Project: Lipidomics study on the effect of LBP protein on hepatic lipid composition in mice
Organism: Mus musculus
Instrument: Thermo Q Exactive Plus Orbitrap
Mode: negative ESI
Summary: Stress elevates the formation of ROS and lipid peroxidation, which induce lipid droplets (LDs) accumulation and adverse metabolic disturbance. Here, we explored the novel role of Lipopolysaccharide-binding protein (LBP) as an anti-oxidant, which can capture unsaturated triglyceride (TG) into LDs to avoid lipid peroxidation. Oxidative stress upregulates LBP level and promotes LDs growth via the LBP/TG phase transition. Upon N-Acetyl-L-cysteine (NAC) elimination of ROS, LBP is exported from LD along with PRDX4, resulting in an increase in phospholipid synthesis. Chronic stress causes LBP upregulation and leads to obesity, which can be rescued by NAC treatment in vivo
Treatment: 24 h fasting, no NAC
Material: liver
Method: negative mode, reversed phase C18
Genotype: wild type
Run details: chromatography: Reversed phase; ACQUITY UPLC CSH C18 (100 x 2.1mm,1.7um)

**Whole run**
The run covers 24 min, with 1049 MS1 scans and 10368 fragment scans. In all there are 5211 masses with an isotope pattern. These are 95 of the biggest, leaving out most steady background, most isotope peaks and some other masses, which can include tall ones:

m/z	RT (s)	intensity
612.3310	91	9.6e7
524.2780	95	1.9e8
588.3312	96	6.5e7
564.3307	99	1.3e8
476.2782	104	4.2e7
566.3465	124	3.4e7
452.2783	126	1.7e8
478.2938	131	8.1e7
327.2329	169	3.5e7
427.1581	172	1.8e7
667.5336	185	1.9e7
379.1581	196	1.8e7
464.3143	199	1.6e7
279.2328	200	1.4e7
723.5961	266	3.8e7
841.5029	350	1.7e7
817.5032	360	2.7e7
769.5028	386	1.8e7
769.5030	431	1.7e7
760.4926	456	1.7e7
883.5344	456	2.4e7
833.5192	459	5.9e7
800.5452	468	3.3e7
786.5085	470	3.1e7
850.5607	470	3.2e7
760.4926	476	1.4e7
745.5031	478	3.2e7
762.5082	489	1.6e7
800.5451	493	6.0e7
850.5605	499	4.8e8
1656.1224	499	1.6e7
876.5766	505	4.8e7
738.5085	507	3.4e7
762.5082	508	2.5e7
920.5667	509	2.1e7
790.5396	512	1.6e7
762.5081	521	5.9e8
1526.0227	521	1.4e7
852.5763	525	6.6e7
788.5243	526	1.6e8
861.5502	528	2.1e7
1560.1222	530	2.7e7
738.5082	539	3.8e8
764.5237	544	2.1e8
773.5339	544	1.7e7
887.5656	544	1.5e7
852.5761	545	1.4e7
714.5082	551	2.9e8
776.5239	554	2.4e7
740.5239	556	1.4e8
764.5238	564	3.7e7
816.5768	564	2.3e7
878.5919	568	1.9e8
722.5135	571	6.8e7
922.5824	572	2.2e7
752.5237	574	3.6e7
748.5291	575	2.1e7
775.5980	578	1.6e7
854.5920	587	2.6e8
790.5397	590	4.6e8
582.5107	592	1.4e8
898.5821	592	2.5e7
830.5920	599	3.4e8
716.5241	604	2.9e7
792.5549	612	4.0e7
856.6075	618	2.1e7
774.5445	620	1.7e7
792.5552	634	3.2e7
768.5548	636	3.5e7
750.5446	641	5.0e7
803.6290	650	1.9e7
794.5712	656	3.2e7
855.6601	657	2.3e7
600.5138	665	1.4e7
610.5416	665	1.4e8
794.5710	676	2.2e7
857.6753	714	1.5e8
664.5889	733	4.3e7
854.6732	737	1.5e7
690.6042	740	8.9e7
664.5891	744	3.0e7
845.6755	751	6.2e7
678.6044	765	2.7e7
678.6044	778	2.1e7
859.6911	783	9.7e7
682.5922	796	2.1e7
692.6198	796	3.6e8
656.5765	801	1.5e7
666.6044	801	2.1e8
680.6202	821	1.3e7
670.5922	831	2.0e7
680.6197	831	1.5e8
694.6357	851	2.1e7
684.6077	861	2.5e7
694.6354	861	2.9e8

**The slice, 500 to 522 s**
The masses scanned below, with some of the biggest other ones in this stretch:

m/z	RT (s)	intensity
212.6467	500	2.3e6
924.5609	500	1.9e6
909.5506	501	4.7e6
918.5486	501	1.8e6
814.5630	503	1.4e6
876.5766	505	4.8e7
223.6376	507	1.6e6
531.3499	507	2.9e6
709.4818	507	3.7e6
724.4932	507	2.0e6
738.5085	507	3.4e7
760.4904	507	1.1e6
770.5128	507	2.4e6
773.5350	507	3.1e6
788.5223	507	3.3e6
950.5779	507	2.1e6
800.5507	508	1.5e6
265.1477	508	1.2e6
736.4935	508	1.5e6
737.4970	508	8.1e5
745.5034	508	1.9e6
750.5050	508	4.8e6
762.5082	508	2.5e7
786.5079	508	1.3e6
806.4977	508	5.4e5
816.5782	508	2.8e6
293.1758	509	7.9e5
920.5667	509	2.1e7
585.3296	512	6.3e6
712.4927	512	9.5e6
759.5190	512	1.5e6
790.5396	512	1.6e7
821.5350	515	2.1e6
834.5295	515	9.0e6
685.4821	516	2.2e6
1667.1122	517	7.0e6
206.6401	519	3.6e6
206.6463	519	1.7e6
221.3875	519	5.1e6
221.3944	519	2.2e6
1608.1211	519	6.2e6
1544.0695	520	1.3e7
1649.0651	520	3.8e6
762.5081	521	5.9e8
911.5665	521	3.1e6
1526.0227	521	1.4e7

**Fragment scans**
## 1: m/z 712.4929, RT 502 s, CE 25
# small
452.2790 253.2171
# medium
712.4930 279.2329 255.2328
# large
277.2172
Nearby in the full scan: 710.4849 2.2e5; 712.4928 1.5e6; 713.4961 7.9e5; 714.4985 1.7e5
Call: phosphatidylethanolamine; PE 16:0_18:3; C39H72NO8P; [M-H]-.
Peak assignments:
  m/z 712.4930 C39H71NO8P- (precursor)
  m/z 452.2790 C21H43NO7P-
  m/z 279.2329 C18H31O2-
  m/z 277.2172 C18H29O2-
  m/z 255.2328 C16H31O2-
  m/z 253.2171 C16H29O2-

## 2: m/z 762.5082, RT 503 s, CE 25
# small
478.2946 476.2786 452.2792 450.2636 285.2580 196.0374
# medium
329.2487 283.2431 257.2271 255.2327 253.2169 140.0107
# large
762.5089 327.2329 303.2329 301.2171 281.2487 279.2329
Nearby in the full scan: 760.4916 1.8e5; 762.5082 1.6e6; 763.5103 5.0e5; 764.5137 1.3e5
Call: PE 38:6, C43H74NO8P, [M-H]-; phosphatidylethanolamine by its class-specific fragments.
Peak assignments:
  m/z 762.5089 C43H73NO8P- (precursor)
  m/z 478.2946 C23H45NO7P-
  m/z 476.2786 C23H43NO7P-
  m/z 329.2487 C22H33O2-
  m/z 327.2329 C22H31O2-
  m/z 303.2329 C20H31O2-
  m/z 301.2171 C20H29O2-
  m/z 285.2580 C21H33-
  m/z 283.2431 C21H31-
  m/z 281.2487 C18H33O2-
  m/z 279.2329 C18H31O2-
  m/z 257.2271 C19H29-
  m/z 255.2327 C16H31O2-
  m/z 253.2169 C16H29O2-
  m/z 196.0374 C5H11NO5P-
  m/z 140.0107 C2H7NO4P-

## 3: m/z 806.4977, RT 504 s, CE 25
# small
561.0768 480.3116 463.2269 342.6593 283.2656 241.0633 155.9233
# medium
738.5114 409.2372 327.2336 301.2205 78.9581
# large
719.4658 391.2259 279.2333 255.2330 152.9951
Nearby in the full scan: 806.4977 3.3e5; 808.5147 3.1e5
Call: Lipid: PS 16:0_22:6 (C44H74NO10P, [M-H]-).
Peak assignments:
  m/z 719.4658 C41H68O8P-
  m/z 480.3116 C30H42NO4-
  m/z 409.2372 C26H33O4-
  m/z 391.2259 C19H36O6P-
  m/z 327.2336 C22H31O2-
  m/z 279.2333 C18H31O2-
  m/z 255.2330 C16H31O2-
  m/z 241.0633 C11H14O4P-
  m/z 152.9951 C3H6O5P-
  m/z 78.9581 O3P-

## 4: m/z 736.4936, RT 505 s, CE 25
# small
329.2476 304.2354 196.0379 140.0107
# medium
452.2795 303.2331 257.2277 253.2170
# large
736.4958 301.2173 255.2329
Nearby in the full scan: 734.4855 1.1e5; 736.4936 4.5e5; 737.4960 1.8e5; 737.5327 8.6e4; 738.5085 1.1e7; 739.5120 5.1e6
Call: PE 16:0_20:5, C41H72NO8P, [M-H]-; phosphatidylethanolamine by its class-specific fragments.
Peak assignments:
  m/z 736.4958 C41H71NO8P- (precursor)
  m/z 329.2476 C22H33O2-
  m/z 303.2331 C20H31O2-
  m/z 301.2173 C20H29O2-
  m/z 257.2277 C19H29-
  m/z 255.2329 C16H31O2-
  m/z 253.2170 C16H29O2-
  m/z 196.0379 C5H11NO5P-
  m/z 140.0107 C2H7NO4P-

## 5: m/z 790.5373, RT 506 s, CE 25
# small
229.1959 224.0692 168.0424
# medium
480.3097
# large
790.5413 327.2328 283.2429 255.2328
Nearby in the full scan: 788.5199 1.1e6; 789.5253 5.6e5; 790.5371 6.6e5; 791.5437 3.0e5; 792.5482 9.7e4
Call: Ion formula C45H77NO8P-; adduct and structure open. (p = 1.00). Likely class: Glycerophospholipids.
Peak assignments:
  m/z 790.5413 C45H77NO8P- (precursor)
  m/z 480.3097 C23H47NO7P-
  m/z 327.2328 C22H31O2-
  m/z 283.2429 C21H31-
  m/z 255.2328 C16H31O2-
  m/z 229.1959 C17H25-
  m/z 224.0692 C7H15NO5P-
  m/z 168.0424 C4H11NO4P-

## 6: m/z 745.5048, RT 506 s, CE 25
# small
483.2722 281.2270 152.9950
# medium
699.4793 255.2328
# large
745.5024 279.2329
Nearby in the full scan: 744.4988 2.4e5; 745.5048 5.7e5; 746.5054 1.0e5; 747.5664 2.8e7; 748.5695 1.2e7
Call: phosphatidylglycerol (or its isomer BMP); PG 16:0_18:2; C40H75O10P; [M-H]-.
Peak assignments:
  m/z 745.5024 C40H74O10P- (precursor)
  m/z 483.2722 C22H44O9P-
  m/z 281.2270 C21H29-
  m/z 279.2329 C18H31O2-
  m/z 255.2328 C16H31O2-
  m/z 152.9950 C3H6O5P-

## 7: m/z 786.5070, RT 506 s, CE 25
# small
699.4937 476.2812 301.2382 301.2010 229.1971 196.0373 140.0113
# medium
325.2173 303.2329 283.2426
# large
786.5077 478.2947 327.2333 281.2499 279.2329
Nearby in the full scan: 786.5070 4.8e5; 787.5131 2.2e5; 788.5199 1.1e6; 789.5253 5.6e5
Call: Fragments are those of a phosphatidylethanolamine. Mass fits PE 18:2_22:6, C45H74NO8P, as [M-H]-.
Peak assignments:
  m/z 786.5077 C45H73NO8P- (precursor)
  m/z 476.2812 C30H38NO4-
  m/z 327.2333 C22H31O2-
  m/z 325.2173 C22H29O2-
  m/z 303.2329 C20H31O2-
  m/z 301.2382 C17H33O4-
  m/z 301.2010 C16H29O5-
  m/z 283.2426 C21H31-
  m/z 279.2329 C18H31O2-
  m/z 196.0373 C5H11NO5P-
  m/z 140.0113 C2H7NO4P-

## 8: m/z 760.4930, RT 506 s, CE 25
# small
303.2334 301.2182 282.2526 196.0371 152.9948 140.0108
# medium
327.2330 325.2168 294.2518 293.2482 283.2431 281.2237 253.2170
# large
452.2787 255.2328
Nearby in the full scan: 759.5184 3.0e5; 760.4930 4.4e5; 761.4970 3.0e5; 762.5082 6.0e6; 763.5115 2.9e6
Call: Probably PE 36:4, C41H74NO8P, as [M+Na-2H]-. This ion alone may not settle the call. (p = 0.75).
Peak assignments:
  m/z 327.2330 C22H31O2-
  m/z 325.2168 C22H29O2-
  m/z 303.2334 C20H31O2-
  m/z 293.2482 C19H33O2-
  m/z 283.2431 C21H31-
  m/z 255.2328 C16H31O2-
  m/z 253.2170 C16H29O2-

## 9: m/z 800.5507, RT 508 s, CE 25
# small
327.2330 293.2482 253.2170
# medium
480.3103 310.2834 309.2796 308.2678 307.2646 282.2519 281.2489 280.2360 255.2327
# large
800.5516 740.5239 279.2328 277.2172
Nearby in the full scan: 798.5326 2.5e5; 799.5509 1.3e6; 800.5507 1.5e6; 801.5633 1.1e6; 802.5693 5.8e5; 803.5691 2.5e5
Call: Ion formula probably C41H79NNaO12-. This ion alone may not settle the call. (p = 0.69).
Peak assignments:
  m/z 800.5516 C41H79NNaO12- (precursor)
  m/z 327.2330 C22H31O2-
  m/z 309.2796 C20H37O2-
  m/z 307.2646 C20H35O2-
  m/z 293.2482 C19H33O2-
  m/z 281.2489 C18H33O2-
  m/z 279.2328 C18H31O2-
  m/z 277.2172 C18H29O2-
  m/z 255.2327 C16H31O2-
  m/z 253.2170 C16H29O2-

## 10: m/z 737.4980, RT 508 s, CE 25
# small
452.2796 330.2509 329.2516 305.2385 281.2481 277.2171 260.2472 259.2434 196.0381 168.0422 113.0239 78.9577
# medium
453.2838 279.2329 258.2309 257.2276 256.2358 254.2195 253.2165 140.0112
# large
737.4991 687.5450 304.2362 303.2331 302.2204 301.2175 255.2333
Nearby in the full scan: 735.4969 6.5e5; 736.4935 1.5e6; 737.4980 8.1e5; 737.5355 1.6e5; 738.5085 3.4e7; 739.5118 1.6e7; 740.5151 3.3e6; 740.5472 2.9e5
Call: Probably PE 36:5, C41H72NO8P, as [M-H]-. What was isolated is the M+1 isotope of that ion. (p = 0.84)

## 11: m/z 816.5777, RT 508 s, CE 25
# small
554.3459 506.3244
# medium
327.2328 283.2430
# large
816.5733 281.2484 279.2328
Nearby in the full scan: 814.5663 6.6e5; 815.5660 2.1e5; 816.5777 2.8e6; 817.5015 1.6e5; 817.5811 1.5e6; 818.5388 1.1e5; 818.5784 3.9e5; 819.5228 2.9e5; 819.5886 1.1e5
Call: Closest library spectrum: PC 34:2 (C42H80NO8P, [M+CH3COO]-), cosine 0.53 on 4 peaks; too weak to name it.

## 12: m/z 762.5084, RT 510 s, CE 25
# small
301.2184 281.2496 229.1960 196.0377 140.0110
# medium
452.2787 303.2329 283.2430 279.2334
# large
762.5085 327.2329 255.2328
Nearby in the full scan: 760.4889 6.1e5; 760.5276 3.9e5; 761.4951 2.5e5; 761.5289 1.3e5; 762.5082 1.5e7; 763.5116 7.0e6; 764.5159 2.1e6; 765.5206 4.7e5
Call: Fragments are those of a phosphatidylethanolamine. Mass fits PE 16:0_22:6, C43H74NO8P, as [M-H]-.
Peak assignments:
  m/z 762.5085 C43H73NO8P- (precursor)
  m/z 452.2787 C21H43NO7P-
  m/z 327.2329 C22H31O2-
  m/z 303.2329 C20H31O2-
  m/z 283.2430 C21H31-
  m/z 279.2334 C18H31O2-
  m/z 255.2328 C16H31O2-
  m/z 229.1960 C17H25-
  m/z 196.0377 C5H11NO5P-
  m/z 140.0110 C2H7NO4P-

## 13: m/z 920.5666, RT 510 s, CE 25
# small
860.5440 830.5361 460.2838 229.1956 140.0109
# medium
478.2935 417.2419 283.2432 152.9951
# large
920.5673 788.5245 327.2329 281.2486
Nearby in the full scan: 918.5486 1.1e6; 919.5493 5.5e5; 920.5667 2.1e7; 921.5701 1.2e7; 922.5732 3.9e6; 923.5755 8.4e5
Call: Ion formula probably C50H83NO12P-. (p = 0.88).
Peak assignments:
  m/z 920.5673 C50H83NO12P- (precursor)
  m/z 860.5440 C48H79NO10P-
  m/z 788.5245 C45H75NO8P-
  m/z 478.2935 C23H45NO7P-
  m/z 460.2838 C23H43NO6P-
  m/z 327.2329 C22H31O2-
  m/z 283.2432 C21H31-
  m/z 281.2486 C18H33O2-
  m/z 229.1956 C17H25-
  m/z 152.9951 C3H6O5P-
  m/z 140.0109 C2H7NO4P-

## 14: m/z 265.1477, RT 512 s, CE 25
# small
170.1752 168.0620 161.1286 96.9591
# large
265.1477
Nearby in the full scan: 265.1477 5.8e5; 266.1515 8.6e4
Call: Ion formula C12H25O4S-; adduct and structure open. (p = 0.95). Likely class: Organic sulfuric acids and derivatives. A better scan would help confirm this.
Peak assignments:
  m/z 265.1477 C12H25O4S- (precursor)
  m/z 168.0620 C9H12OS-•
  m/z 96.9591 HO4S-

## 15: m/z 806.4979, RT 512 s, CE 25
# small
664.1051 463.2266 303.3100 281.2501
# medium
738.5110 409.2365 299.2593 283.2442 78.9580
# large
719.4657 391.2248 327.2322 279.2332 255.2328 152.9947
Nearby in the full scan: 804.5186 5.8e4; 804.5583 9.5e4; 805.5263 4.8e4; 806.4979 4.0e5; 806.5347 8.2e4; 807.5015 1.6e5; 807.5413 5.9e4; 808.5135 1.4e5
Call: Elutes with scan 8, and together they fit one molecule, C41H74NO8P, as [M+Na-2H]- there and [M-H+HCOONa]- here. Going by this scan only: [M-H]- of PS 16:0_22:6, C44H74NO10P (rule-based lipid annotation).
Peak assignments:
  m/z 719.4657 C41H68O8P-
  m/z 409.2365 C19H38O7P-
  m/z 391.2248 C19H36O6P-
  m/z 327.2322 C22H31O2-
  m/z 299.2593 C18H35O3-
  m/z 279.2332 C18H31O2-
  m/z 255.2328 C16H31O2-
  m/z 152.9947 C3H6O5P-
  m/z 78.9580 O3P-

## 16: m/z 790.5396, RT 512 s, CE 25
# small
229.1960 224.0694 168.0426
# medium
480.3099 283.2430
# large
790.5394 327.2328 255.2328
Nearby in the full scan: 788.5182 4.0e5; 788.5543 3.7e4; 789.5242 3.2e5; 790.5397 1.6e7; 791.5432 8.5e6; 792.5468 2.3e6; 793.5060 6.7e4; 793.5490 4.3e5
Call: Ion formula C45H77NO8P-; adduct and structure open. (p = 1.00). Likely class: Glycerophospholipids.
Peak assignments:
  m/z 790.5394 C45H77NO8P- (precursor)
  m/z 480.3099 C23H47NO7P-
  m/z 327.2328 C22H31O2-
  m/z 283.2430 C21H31-
  m/z 255.2328 C16H31O2-
  m/z 229.1960 C17H25-
  m/z 224.0694 C7H15NO5P-
  m/z 168.0426 C4H11NO4P-

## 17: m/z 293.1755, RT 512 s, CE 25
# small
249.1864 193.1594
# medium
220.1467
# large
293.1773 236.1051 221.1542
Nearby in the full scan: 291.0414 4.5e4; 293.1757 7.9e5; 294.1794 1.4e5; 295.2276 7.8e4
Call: Likely formula C17H26O4 ([M-H]-, ion C17H25O4-). (p = 0.98).
Peak assignments:
  m/z 293.1773 C17H25O4- (precursor)
  m/z 249.1864 C16H25O2-
  m/z 236.1051 C13H16O4-•
  m/z 221.1542 C14H21O2-
  m/z 220.1467 C14H20O2-•
  m/z 193.1594 C13H21O-
Structure candidates for C17H26O4 [M-H]-, most likely first:
  CC(C)(C)C1=CC(O)(CCC(=O)O)C=C(C(C)(C)C)C1=O 0.36
  CCOC(=O)C1=CC(O)(C(C)(C)C)C(=O)C(C(C)(C)C)=C1 0.04
  (3,5-ditert-butyl-4-hydroxyphenyl) 3-hydroxypropanoate, CC(C)(C)c1cc(OC(=O)CCO)cc(C(C)(C)C)c1O 0.04
  other 0.56

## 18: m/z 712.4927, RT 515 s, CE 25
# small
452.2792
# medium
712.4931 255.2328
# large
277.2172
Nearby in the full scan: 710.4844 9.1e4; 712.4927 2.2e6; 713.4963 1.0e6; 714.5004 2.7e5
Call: Lipid: PE 16:0_18:3 (C39H72NO8P, [M-H]-).
Peak assignments:
  m/z 712.4931 C39H71NO8P- (precursor)
  m/z 277.2172 C18H29O2-
  m/z 255.2328 C16H31O2-

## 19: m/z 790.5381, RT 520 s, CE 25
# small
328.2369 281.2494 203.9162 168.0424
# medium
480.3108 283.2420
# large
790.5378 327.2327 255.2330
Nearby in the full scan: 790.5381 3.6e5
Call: Likely formula C45H78NO8P ([M-H]-, ion C45H77NO8P-). (p = 0.97). Likely class: Glycerophospholipids.
Peak assignments:
  m/z 790.5378 C45H77NO8P- (precursor)
  m/z 480.3108 C30H42NO4-
  m/z 327.2327 C22H31O2-
  m/z 283.2420 C21H31-
  m/z 255.2330 C16H31O2-
  m/z 168.0424 C4H11NO4P-
Structure candidates for C45H78NO8P [M-H]-, most likely first:
  PE-NMe2(16:0/22:6(4Z,7Z,10Z,13Z,16Z,19Z)), CCC=CCC=CCC=CCC=CCC=CCC=CCCC(=O)OC(COC(=O)CCCCCCCCCCCCCCC)COP(=O)(O)OCCN(C)C 0.19
  PE-NMe2(22:6(4Z,7Z,10Z,13Z,16Z,19Z)/16:0), CCC=CCC=CCC=CCC=CCC=CCC=CCCC(=O)OCC(COP(=O)(O)OCCN(C)C)OC(=O)CCCCCCCCCCCCCCC 0.19
  other 0.62

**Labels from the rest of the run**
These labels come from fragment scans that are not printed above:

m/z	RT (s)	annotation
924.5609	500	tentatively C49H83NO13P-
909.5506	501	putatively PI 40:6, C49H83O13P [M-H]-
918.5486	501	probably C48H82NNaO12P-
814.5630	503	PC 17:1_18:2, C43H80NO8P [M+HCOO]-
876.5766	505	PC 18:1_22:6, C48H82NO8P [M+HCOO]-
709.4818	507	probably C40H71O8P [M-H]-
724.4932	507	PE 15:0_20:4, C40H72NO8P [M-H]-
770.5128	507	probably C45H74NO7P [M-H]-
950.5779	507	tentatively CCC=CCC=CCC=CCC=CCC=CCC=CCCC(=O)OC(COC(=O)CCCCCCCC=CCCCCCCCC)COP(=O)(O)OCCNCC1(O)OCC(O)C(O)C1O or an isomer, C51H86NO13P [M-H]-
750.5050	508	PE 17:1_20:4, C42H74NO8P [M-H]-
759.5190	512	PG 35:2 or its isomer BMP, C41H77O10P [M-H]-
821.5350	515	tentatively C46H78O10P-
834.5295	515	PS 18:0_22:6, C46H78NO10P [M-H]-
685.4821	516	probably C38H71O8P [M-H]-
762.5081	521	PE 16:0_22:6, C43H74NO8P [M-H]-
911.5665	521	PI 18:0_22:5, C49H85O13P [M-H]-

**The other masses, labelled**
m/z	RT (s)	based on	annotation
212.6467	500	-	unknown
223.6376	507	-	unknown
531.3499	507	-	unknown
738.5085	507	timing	probably [M-H]- of the molecule that gives 760.4904 (likely PE 36:4)
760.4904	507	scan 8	likely PE 36:4, C41H74NO8P [M+Na-2H]-
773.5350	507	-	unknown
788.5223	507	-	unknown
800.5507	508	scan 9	tentatively C41H79NNaO12-
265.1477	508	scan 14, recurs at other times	probably C12H25O4S- (perhaps background, or a peak's tail)
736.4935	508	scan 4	PE 16:0_20:5, C41H72NO8P [M-H]-
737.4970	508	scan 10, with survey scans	probably an isotope peak of 736.4935
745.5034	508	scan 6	PG 16:0_18:2 or its isomer BMP, C40H75O10P [M-H]-
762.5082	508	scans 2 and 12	PE 38:6, C43H74NO8P [M-H]-
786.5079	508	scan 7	PE 18:2_22:6, C45H74NO8P [M-H]-
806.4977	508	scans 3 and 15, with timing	PS 16:0_22:6, C44H74NO10P [M-H]-, though it may just be [M-H+HCOONa]- of the molecule that gives 760.4904 (likely PE 36:4)
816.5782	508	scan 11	unknown
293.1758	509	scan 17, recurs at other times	probably C17H26O4 [M-H]- (perhaps background, or a peak's tail)
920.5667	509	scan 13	tentatively C50H83NO12P-
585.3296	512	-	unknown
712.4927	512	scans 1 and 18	PE 16:0_18:3, C39H72NO8P [M-H]-
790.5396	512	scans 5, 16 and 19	probably C45H78NO8P [M-H]-
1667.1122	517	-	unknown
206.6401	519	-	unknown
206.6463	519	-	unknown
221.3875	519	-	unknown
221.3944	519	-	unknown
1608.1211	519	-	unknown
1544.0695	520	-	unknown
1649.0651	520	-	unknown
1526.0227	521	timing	probably [2M-H]- of the molecule that gives 762.5081 (PE 16:0_22:6)

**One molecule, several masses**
- At 507 s, 2 masses probably come from one molecule, likely PE 36:4 (C41H74NO8P): 760.4904 [M+Na-2H]- and 738.5085 [M-H]-.
- At 521 s, 2 masses probably come from one molecule, PE 16:0_22:6 (C43H74NO8P): 762.5081 [M-H]- and 1526.0227 [2M-H]-.